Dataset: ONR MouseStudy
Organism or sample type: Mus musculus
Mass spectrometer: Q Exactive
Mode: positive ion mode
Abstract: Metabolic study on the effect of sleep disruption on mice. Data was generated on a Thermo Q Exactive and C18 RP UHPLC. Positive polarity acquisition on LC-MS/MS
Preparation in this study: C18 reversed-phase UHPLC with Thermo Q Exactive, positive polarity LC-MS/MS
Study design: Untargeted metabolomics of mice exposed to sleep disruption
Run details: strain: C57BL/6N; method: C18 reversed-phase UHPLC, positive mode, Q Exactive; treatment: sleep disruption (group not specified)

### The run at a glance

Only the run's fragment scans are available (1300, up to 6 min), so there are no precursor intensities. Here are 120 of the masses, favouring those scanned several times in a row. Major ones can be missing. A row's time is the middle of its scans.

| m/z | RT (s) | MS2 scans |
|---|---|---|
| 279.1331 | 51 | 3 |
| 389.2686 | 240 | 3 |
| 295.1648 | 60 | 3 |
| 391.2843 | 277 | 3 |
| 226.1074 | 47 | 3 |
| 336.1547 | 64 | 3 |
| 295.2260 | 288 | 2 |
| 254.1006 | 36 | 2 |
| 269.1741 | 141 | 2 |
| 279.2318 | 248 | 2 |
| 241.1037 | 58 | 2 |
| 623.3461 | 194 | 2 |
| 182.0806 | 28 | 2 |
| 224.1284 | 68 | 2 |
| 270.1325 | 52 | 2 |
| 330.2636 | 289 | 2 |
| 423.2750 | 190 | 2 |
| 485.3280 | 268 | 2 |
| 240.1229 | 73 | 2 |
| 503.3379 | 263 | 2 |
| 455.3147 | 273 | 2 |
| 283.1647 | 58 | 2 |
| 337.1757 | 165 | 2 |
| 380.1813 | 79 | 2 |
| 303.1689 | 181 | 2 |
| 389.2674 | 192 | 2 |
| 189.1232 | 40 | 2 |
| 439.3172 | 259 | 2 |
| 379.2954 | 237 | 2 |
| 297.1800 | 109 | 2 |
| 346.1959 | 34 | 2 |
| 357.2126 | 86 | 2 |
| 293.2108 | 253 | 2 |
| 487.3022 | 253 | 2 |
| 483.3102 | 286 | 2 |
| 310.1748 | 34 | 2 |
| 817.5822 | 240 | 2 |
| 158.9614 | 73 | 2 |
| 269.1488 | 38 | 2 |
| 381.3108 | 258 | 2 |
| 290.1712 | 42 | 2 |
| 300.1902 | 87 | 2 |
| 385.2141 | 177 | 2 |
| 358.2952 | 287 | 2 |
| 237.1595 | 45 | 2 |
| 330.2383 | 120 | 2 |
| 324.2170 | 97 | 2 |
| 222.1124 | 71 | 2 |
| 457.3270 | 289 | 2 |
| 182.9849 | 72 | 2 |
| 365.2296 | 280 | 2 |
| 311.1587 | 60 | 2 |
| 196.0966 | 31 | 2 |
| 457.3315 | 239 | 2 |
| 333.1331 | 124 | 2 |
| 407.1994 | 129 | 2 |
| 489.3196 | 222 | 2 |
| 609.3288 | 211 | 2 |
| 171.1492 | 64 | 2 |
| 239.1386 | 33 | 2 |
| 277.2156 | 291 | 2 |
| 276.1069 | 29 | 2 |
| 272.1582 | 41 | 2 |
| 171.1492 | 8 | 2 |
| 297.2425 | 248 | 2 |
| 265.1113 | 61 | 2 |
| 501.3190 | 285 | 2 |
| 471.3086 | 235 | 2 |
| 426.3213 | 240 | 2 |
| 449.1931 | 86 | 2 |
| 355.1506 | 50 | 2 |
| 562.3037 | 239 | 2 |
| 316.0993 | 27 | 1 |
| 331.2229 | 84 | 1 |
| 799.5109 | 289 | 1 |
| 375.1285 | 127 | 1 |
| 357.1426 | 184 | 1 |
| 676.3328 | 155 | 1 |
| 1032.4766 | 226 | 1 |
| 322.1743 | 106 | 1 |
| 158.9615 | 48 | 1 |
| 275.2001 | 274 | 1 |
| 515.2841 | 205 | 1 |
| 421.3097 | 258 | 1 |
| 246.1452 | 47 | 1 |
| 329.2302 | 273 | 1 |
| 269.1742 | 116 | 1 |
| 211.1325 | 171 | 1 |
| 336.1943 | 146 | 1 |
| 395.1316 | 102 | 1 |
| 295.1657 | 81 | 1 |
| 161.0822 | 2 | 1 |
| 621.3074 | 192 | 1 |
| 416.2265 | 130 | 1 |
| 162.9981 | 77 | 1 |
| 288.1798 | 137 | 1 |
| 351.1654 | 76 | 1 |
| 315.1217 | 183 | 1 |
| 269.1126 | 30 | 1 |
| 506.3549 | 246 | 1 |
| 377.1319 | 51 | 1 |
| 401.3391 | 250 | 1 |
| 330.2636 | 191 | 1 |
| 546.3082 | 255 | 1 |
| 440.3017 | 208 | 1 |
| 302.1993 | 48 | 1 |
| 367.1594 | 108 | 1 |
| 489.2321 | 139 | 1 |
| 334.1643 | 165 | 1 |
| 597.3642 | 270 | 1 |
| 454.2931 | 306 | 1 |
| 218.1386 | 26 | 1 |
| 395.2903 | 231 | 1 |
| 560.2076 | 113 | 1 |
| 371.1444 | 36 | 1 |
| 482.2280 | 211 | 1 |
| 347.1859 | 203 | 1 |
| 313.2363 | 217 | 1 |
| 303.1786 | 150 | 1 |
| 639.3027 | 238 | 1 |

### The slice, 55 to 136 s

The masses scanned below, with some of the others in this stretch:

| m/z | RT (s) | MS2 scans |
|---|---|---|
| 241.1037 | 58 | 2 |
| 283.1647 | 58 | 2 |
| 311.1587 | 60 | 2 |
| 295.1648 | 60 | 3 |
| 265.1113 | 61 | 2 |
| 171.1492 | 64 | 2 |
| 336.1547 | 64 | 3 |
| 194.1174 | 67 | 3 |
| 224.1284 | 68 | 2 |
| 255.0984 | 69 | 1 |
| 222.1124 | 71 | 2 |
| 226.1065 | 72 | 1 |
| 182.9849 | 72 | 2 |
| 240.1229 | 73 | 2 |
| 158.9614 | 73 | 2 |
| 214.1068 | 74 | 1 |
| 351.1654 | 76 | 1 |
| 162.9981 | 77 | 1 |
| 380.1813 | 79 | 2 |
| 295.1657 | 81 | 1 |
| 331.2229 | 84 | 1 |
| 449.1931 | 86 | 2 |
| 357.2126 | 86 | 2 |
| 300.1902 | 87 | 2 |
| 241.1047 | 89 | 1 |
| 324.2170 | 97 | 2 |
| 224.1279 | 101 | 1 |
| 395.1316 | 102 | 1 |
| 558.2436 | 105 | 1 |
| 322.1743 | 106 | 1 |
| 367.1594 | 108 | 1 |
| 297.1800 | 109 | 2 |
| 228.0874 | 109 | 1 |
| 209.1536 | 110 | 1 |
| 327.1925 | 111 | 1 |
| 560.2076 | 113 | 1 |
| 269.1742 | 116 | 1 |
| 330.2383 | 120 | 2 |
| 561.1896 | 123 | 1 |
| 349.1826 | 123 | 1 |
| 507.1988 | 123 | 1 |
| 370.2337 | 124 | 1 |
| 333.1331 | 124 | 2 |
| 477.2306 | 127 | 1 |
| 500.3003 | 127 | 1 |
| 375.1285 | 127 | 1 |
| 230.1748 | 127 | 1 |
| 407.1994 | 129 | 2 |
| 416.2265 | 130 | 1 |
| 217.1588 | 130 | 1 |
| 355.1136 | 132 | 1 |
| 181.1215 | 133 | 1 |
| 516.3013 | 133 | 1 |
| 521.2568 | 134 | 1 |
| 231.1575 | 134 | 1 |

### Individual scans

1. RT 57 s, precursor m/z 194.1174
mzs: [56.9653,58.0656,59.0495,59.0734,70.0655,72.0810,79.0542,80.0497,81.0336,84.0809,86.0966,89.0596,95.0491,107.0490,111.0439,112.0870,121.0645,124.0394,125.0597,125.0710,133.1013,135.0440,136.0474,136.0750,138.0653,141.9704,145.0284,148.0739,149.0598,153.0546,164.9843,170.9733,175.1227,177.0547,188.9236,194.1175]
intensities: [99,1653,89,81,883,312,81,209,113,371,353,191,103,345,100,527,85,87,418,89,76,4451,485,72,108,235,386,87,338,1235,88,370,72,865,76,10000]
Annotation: Likely formula C11H15NO2 ([M+H]+, ion C11H16NO2+). Confidence 0.85.
Peak assignments:
- 194.1175 = precursor
- 149.0598 = C9H9O2+ (loss of C2H7N)
- 135.0440 = C8H7O2+ (loss of C3H9N)
- 125.0597 = C7H9O2+ (loss of C4H7N)
- 107.0490 = C7H7O+ (loss of C4H9NO)
- 86.0966 = C5H12N+
- 84.0809 = C5H10N+
- 80.0497 = C5H6N+
- 72.0810 = C4H10N+
- 70.0655 = C4H8N+
- 58.0656 = C3H8N+

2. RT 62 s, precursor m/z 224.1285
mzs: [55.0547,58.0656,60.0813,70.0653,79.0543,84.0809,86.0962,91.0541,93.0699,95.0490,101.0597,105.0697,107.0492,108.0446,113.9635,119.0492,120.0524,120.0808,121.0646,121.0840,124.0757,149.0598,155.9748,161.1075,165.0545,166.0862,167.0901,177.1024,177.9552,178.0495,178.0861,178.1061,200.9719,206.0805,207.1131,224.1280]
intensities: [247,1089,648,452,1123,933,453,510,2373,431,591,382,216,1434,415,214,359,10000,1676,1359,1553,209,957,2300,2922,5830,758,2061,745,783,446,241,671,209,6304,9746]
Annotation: Ion formula C12H18NO3+; adduct and structure open. This scan alone may not settle the call. Confidence 0.94.
Peak assignments:
- 224.1280 = precursor
- 178.0861 = C10H12NO2+ (loss of C2H6O)
- 166.0862 = C9H12NO2+ (loss of C3H6O)
- 165.0545 = C9H9O3+ (loss of C3H9N)
- 124.0757 = C7H10NO+
- 121.0646 = C8H9O+
- 120.0808 = C8H10N+
- 108.0446 = C6H6NO+
- 101.0597 = C5H9O2+
- 95.0490 = C6H7O+
- 93.0699 = C7H9+
- 91.0541 = C7H7+
- 86.0962 = C5H12N+
- 84.0809 = C5H10N+
- 79.0543 = C6H7+
- 70.0653 = C4H8N+
- 60.0813 = C3H10N+
- 58.0656 = C3H8N+

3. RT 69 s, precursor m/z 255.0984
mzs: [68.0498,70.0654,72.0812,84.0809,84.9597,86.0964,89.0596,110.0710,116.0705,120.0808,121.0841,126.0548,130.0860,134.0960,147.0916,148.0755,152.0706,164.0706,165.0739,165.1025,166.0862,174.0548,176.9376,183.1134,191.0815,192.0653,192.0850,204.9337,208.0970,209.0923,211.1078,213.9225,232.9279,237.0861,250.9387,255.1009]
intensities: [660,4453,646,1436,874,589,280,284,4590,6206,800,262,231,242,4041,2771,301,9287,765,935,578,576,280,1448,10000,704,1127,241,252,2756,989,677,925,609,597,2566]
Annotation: Ion formula C11H15N2O5+; adduct and structure open. Confidence 0.99. Likely class: Carboxylic acids and derivatives.
Peak assignments:
- 237.0861 = C11H13N2O4+ (loss of H2O)
- 211.1078 = C10H15N2O3+ (loss of CO2)
- 209.0923 = C10H13N2O3+ (loss of CH2O2)
- 192.0653 = C10H10NO3+ (loss of CH5NO2)
- 191.0815 = C10H11N2O2+ (loss of CH2O2 + H2O)
- 183.1134 = C9H15N2O2+ (loss of C2O3)
- 174.0548 = C10H8NO2+
- 166.0862 = C9H12NO2+ (loss of C2H3NO3)
- 165.1025 = C9H13N2O+ (loss of C2H2O4)
- 164.0706 = C9H10NO2+ (loss of C2H5NO3)
- 148.0755 = C9H10NO+
- 147.0916 = C9H11N2+
- 120.0808 = C8H10N+
- 116.0705 = C5H10NO2+
- 86.0964 = C5H12N+
- 84.0809 = C5H10N+
- 72.0812 = C4H10N+
- 70.0654 = C4H8N+
- 68.0498 = C4H6N+

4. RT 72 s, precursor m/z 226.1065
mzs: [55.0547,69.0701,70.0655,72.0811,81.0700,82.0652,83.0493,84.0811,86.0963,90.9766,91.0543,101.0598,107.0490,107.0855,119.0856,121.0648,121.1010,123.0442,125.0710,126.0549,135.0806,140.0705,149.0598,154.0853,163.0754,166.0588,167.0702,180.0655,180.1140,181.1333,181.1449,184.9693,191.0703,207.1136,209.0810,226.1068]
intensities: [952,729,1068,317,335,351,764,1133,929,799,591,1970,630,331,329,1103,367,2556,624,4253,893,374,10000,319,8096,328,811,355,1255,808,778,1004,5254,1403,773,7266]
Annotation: Ion formula C11H16NO4+; adduct and structure open. Confidence 0.92.
Peak assignments:
- 226.1068 = precursor
- 209.0810 = C11H13O4+ (loss of NH3)
- 191.0703 = C11H11O3+ (loss of H2O + NH3)
- 167.0702 = C9H11O3+ (loss of C2H5NO)
- 163.0754 = C10H11O2+ (loss of CH5NO2)
- 149.0598 = C9H9O2+ (loss of C2H7NO2)
- 135.0806 = C9H11O+ (loss of C2H5NO3)
- 126.0549 = C6H8NO2+
- 123.0442 = C7H7O2+
- 121.0648 = C8H9O+
- 107.0490 = C7H7O+
- 101.0598 = C5H9O2+
- 91.0543 = C7H7+
- 86.0963 = C5H12N+
- 84.0811 = C5H10N+
- 83.0493 = C5H7O+
- 70.0655 = C4H8N+
- 69.0701 = C5H9+
- 55.0547 = C4H7+

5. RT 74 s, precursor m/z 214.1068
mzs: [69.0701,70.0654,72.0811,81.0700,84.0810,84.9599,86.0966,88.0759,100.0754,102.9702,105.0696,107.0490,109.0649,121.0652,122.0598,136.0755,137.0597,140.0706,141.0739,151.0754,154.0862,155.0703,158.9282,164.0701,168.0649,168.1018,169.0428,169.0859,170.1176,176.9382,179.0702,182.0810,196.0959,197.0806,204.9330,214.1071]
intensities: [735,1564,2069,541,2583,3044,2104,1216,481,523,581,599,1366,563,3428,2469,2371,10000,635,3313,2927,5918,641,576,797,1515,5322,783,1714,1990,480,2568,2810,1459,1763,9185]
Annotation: Ion formula C10H16NO4+; adduct and structure open. Confidence 1.00.
Possible structures for C10H12O4 [M+NH4]+ (probability):
- Cantharidin, CC12C(=O)OC(=O)C1(C)C1CCC2O1: 11%
- other: 89%
Peak assignments:
- 214.1071 = precursor
- 197.0806 = C10H13O4+ (loss of NH3)
- 196.0959 = C10H14NO3+ (loss of H2O)
- 182.0810 = C9H12NO3+ (loss of CH4O)
- 179.0702 = C10H11O3+ (loss of H2O + NH3)
- 170.1176 = C9H16NO2+ (loss of CO2)
- 169.0859 = C9H13O3+ (loss of CH3NO)
- 168.1018 = C9H14NO2+ (loss of CH2O2)
- 168.0649 = C8H10NO3+ (loss of C2H6O)
- 164.0701 = C9H10NO2+
- 155.0703 = C8H11O3+ (loss of C2H5NO)
- 154.0862 = C8H12NO2+ (loss of C2H4O2)
- 151.0754 = C9H11O2+ (loss of CH5NO2)
- 140.0706 = C7H10NO2+ (loss of C3H6O2)
- 137.0597 = C8H9O2+ (loss of C2H7NO2)
- 136.0755 = C8H10NO+ (loss of C2H6O3)
- 122.0598 = C7H8NO+ (loss of C3H8O3)
- 121.0652 = C8H9O+ (loss of C2H7NO3)
- 109.0649 = C7H9O+
- 107.0490 = C7H7O+
- 105.0696 = C8H9+
- 100.0754 = C5H10NO+
- 88.0759 = C4H10NO+
- 86.0966 = C5H12N+
- 84.0810 = C5H10N+
- 81.0700 = C6H9+
- 72.0811 = C4H10N+
- 70.0654 = C4H8N+
- 69.0701 = C5H9+

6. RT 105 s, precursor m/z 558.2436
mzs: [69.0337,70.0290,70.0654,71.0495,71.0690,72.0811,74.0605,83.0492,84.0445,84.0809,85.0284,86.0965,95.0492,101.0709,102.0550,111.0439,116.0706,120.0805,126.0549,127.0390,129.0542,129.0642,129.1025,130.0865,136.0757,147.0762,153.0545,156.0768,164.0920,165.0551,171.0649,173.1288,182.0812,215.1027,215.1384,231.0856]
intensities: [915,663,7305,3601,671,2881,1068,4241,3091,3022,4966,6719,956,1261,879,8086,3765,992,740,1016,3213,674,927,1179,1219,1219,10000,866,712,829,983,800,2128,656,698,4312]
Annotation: Fragments with one fitting formula: 147.0762 C5H11N2O3+, 130.0865 C6H12NO2+, 129.1025 C6H13N2O+, 120.0805 C8H10N+, 116.0706 C5H10NO2+, 102.0550 C4H8NO2+, 101.0709 C4H9N2O+, 86.0965 C5H12N+, 85.0284 C4H5O2+, 84.0809 C5H10N+, 84.0445 C4H6NO+, 74.0605 C3H8NO+, 72.0811 C4H10N+, 71.0495 C4H7O+, 70.0654 C4H8N+, 70.0290 C3H4NO+. Often a marker: 86.0965 (leucine or isoleucine immonium), 84.0809 (lysine or pipecolate immonium), 84.0445 (glutamate or glutamine fragment); isomers are possible. Formula: undetermined. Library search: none.

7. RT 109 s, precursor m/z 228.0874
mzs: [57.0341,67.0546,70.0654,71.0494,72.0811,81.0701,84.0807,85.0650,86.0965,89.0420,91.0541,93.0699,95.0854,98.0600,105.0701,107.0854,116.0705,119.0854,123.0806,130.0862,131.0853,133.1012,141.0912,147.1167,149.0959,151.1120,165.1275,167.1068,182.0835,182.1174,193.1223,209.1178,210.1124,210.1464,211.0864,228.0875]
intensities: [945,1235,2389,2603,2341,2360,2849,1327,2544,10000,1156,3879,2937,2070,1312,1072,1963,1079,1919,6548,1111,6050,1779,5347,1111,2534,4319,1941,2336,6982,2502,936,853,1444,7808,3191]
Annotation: Best ion formula, uncertain: C10H14NO5+. The call may need more than this one scan.

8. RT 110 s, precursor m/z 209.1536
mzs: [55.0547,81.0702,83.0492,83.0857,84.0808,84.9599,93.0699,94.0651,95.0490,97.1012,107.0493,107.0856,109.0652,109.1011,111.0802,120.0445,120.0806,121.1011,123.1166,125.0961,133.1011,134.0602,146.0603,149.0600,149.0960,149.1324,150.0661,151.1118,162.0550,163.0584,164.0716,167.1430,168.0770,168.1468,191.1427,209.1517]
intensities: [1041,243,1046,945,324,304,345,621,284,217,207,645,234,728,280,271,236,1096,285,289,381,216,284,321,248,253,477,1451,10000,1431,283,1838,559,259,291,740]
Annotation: Likely formula C13H20O2 ([M+H]+, ion C13H21O2+). Some main peaks are unassigned, so the spectrum may be mixed.

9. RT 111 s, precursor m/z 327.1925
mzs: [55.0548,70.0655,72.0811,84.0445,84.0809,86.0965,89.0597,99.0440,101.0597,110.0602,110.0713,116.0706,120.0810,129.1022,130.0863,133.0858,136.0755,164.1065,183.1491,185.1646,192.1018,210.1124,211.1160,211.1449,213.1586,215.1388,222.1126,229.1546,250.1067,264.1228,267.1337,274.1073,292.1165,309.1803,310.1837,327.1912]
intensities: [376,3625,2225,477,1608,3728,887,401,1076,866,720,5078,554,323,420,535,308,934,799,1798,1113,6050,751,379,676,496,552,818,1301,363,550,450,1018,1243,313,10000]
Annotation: Best ion formula, uncertain: C16H27N2O5+. Confidence 0.74.
Peak assignments:
- 327.1912 = precursor
- 309.1803 = C16H25N2O4+ (loss of H2O)
- 267.1337 = C13H19N2O4+ (loss of C3H8O)
- 264.1228 = C14H18NO4+
- 250.1067 = C13H16NO4+
- 229.1546 = C11H21N2O3+ (loss of C5H6O2)
- 222.1126 = C12H16NO3+
- 215.1388 = C10H19N2O3+
- 213.1586 = C11H21N2O2+
- 211.1449 = C11H19N2O2+
- 210.1124 = C11H16NO3+
- 192.1018 = C11H14NO2+
- 185.1646 = C10H21N2O+
- 183.1491 = C10H19N2O+
- 164.1065 = C10H14NO+
- 136.0755 = C8H10NO+
- 133.0858 = C6H13O3+
- 130.0863 = C6H12NO2+
- 129.1022 = C6H13N2O+
- 120.0810 = C8H10N+
- 116.0706 = C5H10NO2+
- 110.0602 = C6H8NO+
- 101.0597 = C5H9O2+
- 99.0440 = C5H7O2+
- 89.0597 = C4H9O2+
- 86.0965 = C5H12N+
- 84.0809 = C5H10N+
- 84.0445 = C4H6NO+
- 72.0811 = C4H10N+
- 70.0655 = C4H8N+
- 55.0548 = C4H7+

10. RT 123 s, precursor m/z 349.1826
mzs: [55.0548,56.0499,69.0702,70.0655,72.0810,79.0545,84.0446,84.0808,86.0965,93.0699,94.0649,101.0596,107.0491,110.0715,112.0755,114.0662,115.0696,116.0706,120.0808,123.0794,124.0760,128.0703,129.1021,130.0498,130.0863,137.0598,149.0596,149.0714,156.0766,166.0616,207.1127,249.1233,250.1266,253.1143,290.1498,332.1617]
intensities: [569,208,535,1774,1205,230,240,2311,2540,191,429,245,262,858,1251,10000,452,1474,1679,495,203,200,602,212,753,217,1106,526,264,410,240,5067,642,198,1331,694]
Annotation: Fragments with one fitting formula: 120.0808 C8H10N+, 116.0706 C5H10NO2+, 86.0965 C5H12N+, 84.0808 C5H10N+, 72.0810 C4H10N+, 70.0655 C4H8N+, 69.0702 C5H9+, 55.0548 C4H7+. Often a marker: 120.0808 (phenylalanine immonium), 86.0965 (leucine or isoleucine immonium), 84.0808 (lysine or pipecolate immonium); isomers are possible. Formula: undetermined. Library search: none.

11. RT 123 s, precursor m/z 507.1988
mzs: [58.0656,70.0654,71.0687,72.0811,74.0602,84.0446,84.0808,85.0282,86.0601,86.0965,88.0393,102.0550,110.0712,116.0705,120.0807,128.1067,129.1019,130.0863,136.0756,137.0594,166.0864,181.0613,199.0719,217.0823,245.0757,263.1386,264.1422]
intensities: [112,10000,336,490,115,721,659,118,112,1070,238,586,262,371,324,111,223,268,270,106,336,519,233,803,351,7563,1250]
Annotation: Fragments with one fitting formula: 102.0550 C4H8NO2+, 86.0965 C5H12N+, 84.0808 C5H10N+, 84.0446 C4H6NO+, 70.0654 C4H8N+. Often a marker: 70.0654 (proline immonium); isomers are possible. Formula: undetermined. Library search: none.

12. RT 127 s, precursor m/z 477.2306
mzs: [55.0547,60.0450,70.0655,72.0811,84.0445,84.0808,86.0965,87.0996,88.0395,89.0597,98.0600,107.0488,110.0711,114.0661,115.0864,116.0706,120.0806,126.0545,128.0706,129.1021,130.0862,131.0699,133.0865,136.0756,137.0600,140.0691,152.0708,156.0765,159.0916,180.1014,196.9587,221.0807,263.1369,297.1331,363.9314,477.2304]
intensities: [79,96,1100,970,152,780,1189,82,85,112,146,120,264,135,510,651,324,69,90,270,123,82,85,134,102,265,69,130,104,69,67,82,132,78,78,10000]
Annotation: Fragments with one fitting formula: 159.0916 C10H11N2+, 156.0765 C6H10N3O2+, 133.0865 C6H13O3+, 120.0806 C8H10N+, 116.0706 C5H10NO2+, 115.0864 C5H11N2O+, 89.0597 C4H9O2+, 88.0395 C3H6NO2+, 86.0965 C5H12N+, 84.0808 C5H10N+, 84.0445 C4H6NO+, 72.0811 C4H10N+, 70.0655 C4H8N+, 60.0450 C2H6NO+, 55.0547 C4H7+. Often a marker: 120.0806 (phenylalanine immonium), 86.0965 (leucine or isoleucine immonium), 84.0808 (lysine or pipecolate immonium); isomers are possible. Formula: undetermined. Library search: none.

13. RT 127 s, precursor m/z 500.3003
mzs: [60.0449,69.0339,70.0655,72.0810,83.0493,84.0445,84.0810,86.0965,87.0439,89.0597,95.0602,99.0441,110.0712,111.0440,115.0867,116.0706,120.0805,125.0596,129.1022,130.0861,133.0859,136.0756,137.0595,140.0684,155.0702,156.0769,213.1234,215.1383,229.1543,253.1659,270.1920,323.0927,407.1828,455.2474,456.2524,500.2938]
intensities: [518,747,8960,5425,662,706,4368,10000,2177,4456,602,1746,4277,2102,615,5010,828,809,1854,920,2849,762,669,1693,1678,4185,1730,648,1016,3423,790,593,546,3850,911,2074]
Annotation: Fragments with one fitting formula: 120.0805 C8H10N+, 116.0706 C5H10NO2+, 115.0867 C5H11N2O+, 95.0602 C5H7N2+, 89.0597 C4H9O2+, 87.0439 C4H7O2+, 86.0965 C5H12N+, 84.0810 C5H10N+, 84.0445 C4H6NO+, 72.0810 C4H10N+, 70.0655 C4H8N+, 69.0339 C4H5O+, 60.0449 C2H6NO+. Often a marker: 89.0597 (polyethylene glycol unit), 86.0965 (leucine or isoleucine immonium), 84.0810 (lysine or pipecolate immonium); isomers are possible. Formula: undetermined. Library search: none.

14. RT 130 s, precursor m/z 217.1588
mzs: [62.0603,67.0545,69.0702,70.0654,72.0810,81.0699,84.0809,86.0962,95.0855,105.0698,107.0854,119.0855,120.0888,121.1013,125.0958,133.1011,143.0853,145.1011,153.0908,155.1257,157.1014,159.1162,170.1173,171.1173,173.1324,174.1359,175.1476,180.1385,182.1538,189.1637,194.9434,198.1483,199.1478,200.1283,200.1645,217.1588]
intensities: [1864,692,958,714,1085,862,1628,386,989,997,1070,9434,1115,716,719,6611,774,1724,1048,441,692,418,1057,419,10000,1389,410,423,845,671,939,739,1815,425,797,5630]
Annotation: Neutral losses: H2O to 199.1478. Fragments with one fitting formula: 173.1324 C13H17+, 157.1014 C12H13+, 145.1011 C11H13+, 143.0853 C11H11+, 133.1011 C10H13+, 121.1013 C9H13+, 119.0855 C9H11+, 107.0854 C8H11+, 105.0698 C8H9+, 95.0855 C7H11+, 81.0699 C6H9+, 69.0702 C5H9+, 67.0545 C5H7+. Formula: undetermined. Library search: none.

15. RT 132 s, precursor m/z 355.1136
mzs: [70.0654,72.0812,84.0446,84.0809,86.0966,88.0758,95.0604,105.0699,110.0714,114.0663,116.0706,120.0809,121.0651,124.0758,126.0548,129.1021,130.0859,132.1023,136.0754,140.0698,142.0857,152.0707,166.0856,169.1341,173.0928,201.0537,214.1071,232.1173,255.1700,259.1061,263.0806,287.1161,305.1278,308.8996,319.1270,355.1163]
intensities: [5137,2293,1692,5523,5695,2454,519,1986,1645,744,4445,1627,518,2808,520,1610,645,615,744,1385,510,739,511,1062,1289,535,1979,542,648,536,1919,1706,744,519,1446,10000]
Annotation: Fragments with one fitting formula: 169.1341 C9H17N2O+, 132.1023 C6H14NO2+, 121.0651 C8H9O+, 120.0809 C8H10N+, 116.0706 C5H10NO2+, 105.0699 C8H9+, 95.0604 C5H7N2+, 88.0758 C4H10NO+, 86.0966 C5H12N+, 84.0809 C5H10N+, 84.0446 C4H6NO+, 72.0812 C4H10N+, 70.0654 C4H8N+. Often a marker: 120.0809 (phenylalanine immonium), 86.0966 (leucine or isoleucine immonium), 84.0809 (lysine or pipecolate immonium); isomers are possible. Candidate ion formulas, none certain: C15H19N2O8+, score 0.39. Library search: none.

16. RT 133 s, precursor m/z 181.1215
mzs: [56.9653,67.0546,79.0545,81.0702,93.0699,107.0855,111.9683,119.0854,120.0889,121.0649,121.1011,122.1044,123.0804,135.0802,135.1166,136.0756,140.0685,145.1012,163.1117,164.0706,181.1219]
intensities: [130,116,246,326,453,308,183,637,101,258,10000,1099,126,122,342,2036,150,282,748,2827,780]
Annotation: Likely formula C11H16O2 ([M+H]+, ion C11H17O2+). Confidence 0.86.
Peak assignments:
- 181.1219 = precursor
- 163.1117 = C11H15O+ (loss of H2O)
- 121.1011 = C9H13+ (loss of C2H4O2)
- 119.0854 = C9H11+ (loss of C2H6O2)
- 93.0699 = C7H9+ (loss of C4H8O2)

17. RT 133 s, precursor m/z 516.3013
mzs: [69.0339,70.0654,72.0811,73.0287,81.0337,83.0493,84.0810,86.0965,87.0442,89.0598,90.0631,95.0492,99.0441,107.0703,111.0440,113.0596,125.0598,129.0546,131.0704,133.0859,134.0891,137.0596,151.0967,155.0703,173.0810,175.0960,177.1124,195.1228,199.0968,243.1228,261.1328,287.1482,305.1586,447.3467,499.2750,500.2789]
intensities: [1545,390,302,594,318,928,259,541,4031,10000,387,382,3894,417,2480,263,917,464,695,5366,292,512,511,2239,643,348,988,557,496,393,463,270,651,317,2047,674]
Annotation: Best ion formula, uncertain: C22H46NO12+. Confidence 0.69.
Possible structures for C22H42O12 [M+NH4]+ (probability):
- OCCOCCOCCOCCOC1COC2C(OCCOCCOCCOCCO)COC12: 28%
- O=C(CCCCC(=O)OCCOCCOCCOCCO)OCCOCCOCCOCCO: 6%
- OCCOCCOCCOCCOCCOC1COC2C(OCCOCCOCCO)COC12 (in silico): 3%
- other: 63%
Peak assignments:
- 499.2750 = C22H43O12+ (loss of NH3)
- 261.1328 = C12H21O6+
- 199.0968 = C10H15O4+
- 195.1228 = C8H19O5+
- 177.1124 = C8H17O4+
- 173.0810 = C8H13O4+
- 155.0703 = C8H11O3+
- 151.0967 = C6H15O4+
- 137.0596 = C8H9O2+
- 133.0859 = C6H13O3+
- 131.0704 = C6H11O3+
- 129.0546 = C6H9O3+
- 125.0598 = C7H9O2+
- 111.0440 = C6H7O2+
- 107.0703 = C4H11O3+
- 99.0441 = C5H7O2+
- 89.0598 = C4H9O2+
- 87.0442 = C4H7O2+
- 83.0493 = C5H7O+
- 73.0287 = C3H5O2+
- 69.0339 = C4H5O+

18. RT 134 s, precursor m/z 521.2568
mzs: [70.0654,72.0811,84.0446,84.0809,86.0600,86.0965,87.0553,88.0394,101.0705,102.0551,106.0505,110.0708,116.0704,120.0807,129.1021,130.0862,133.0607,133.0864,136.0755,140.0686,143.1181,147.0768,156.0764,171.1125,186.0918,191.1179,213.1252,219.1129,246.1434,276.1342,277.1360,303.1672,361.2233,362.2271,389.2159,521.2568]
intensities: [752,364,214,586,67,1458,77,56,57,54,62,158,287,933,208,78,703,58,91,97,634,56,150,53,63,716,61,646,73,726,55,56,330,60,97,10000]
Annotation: Fragments with one fitting formula: 156.0764 C6H10N3O2+, 120.0807 C8H10N+, 116.0704 C5H10NO2+, 110.0708 C5H8N3+, 87.0553 C3H7N2O+, 86.0965 C5H12N+, 84.0809 C5H10N+, 84.0446 C4H6NO+, 72.0811 C4H10N+, 70.0654 C4H8N+. Often a marker: 120.0807 (phenylalanine immonium), 86.0965 (leucine or isoleucine immonium), 84.0809 (lysine or pipecolate immonium); isomers are possible. Formula: undetermined. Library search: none.

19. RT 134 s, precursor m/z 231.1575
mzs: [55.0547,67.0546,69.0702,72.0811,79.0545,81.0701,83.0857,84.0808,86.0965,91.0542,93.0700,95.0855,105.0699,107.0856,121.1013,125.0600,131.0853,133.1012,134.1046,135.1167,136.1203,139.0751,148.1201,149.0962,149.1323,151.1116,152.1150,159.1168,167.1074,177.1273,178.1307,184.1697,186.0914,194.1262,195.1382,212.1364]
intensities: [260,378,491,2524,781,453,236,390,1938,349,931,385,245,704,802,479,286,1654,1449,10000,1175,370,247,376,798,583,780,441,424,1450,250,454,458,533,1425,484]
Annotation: Fragments with one fitting formula: 86.0965 C5H12N+, 72.0811 C4H10N+. Often a marker: 86.0965 (leucine or isoleucine immonium); isomers are possible. Formula: undetermined. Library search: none.

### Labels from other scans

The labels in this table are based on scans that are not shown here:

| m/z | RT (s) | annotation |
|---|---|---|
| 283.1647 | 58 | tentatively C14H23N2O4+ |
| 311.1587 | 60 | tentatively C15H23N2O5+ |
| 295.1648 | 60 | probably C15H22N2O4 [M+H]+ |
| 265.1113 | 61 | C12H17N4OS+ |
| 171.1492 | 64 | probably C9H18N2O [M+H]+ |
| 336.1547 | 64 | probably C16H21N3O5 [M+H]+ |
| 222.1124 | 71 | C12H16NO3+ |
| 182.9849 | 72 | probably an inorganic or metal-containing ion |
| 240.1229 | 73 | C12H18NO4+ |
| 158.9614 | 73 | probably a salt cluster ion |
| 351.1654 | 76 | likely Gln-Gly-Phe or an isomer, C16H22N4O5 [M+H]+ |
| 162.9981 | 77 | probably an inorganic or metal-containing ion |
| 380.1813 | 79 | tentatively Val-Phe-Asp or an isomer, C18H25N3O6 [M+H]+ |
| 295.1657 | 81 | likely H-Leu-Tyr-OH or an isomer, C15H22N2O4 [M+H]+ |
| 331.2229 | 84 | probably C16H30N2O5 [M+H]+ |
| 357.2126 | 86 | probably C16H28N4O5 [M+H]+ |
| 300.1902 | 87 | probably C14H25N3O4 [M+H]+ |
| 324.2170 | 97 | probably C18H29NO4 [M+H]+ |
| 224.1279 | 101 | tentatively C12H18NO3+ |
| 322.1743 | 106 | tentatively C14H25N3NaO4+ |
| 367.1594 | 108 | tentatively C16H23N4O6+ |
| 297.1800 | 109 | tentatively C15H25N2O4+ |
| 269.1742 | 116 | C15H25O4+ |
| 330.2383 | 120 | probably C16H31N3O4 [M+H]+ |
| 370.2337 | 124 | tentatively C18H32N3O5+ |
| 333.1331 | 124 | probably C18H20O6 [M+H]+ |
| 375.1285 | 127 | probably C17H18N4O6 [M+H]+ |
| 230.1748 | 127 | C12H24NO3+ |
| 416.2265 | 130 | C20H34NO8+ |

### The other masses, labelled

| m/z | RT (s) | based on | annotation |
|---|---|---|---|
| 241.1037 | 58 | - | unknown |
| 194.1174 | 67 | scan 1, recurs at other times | probably C11H15NO2 [M+H]+ (perhaps background, or a peak's tail) |
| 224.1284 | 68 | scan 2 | probably C12H18NO3+ |
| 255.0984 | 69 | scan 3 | C11H15N2O5+ |
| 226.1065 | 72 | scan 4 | C11H16NO4+ |
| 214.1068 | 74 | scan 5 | C10H16NO4+ |
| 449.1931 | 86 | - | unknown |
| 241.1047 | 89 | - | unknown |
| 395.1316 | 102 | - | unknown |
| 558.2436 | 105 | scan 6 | unknown |
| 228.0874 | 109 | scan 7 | tentatively C10H14NO5+ |
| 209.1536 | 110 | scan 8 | probably C13H20O2 [M+H]+ (the spectrum may be mixed) |
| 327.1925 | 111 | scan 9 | tentatively C16H27N2O5+ |
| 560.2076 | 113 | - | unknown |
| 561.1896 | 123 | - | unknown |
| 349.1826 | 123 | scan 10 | unknown |
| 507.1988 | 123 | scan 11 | unknown |
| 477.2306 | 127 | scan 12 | unknown |
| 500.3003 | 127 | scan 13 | unknown |
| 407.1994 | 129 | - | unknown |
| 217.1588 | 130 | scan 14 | unknown |
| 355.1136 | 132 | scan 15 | unknown |
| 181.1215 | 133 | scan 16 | probably C11H16O2 [M+H]+ |
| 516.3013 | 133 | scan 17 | tentatively C22H46NO12+, in a PEG-type series, so probably a contaminant |
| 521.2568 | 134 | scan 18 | unknown |
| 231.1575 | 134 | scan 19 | unknown |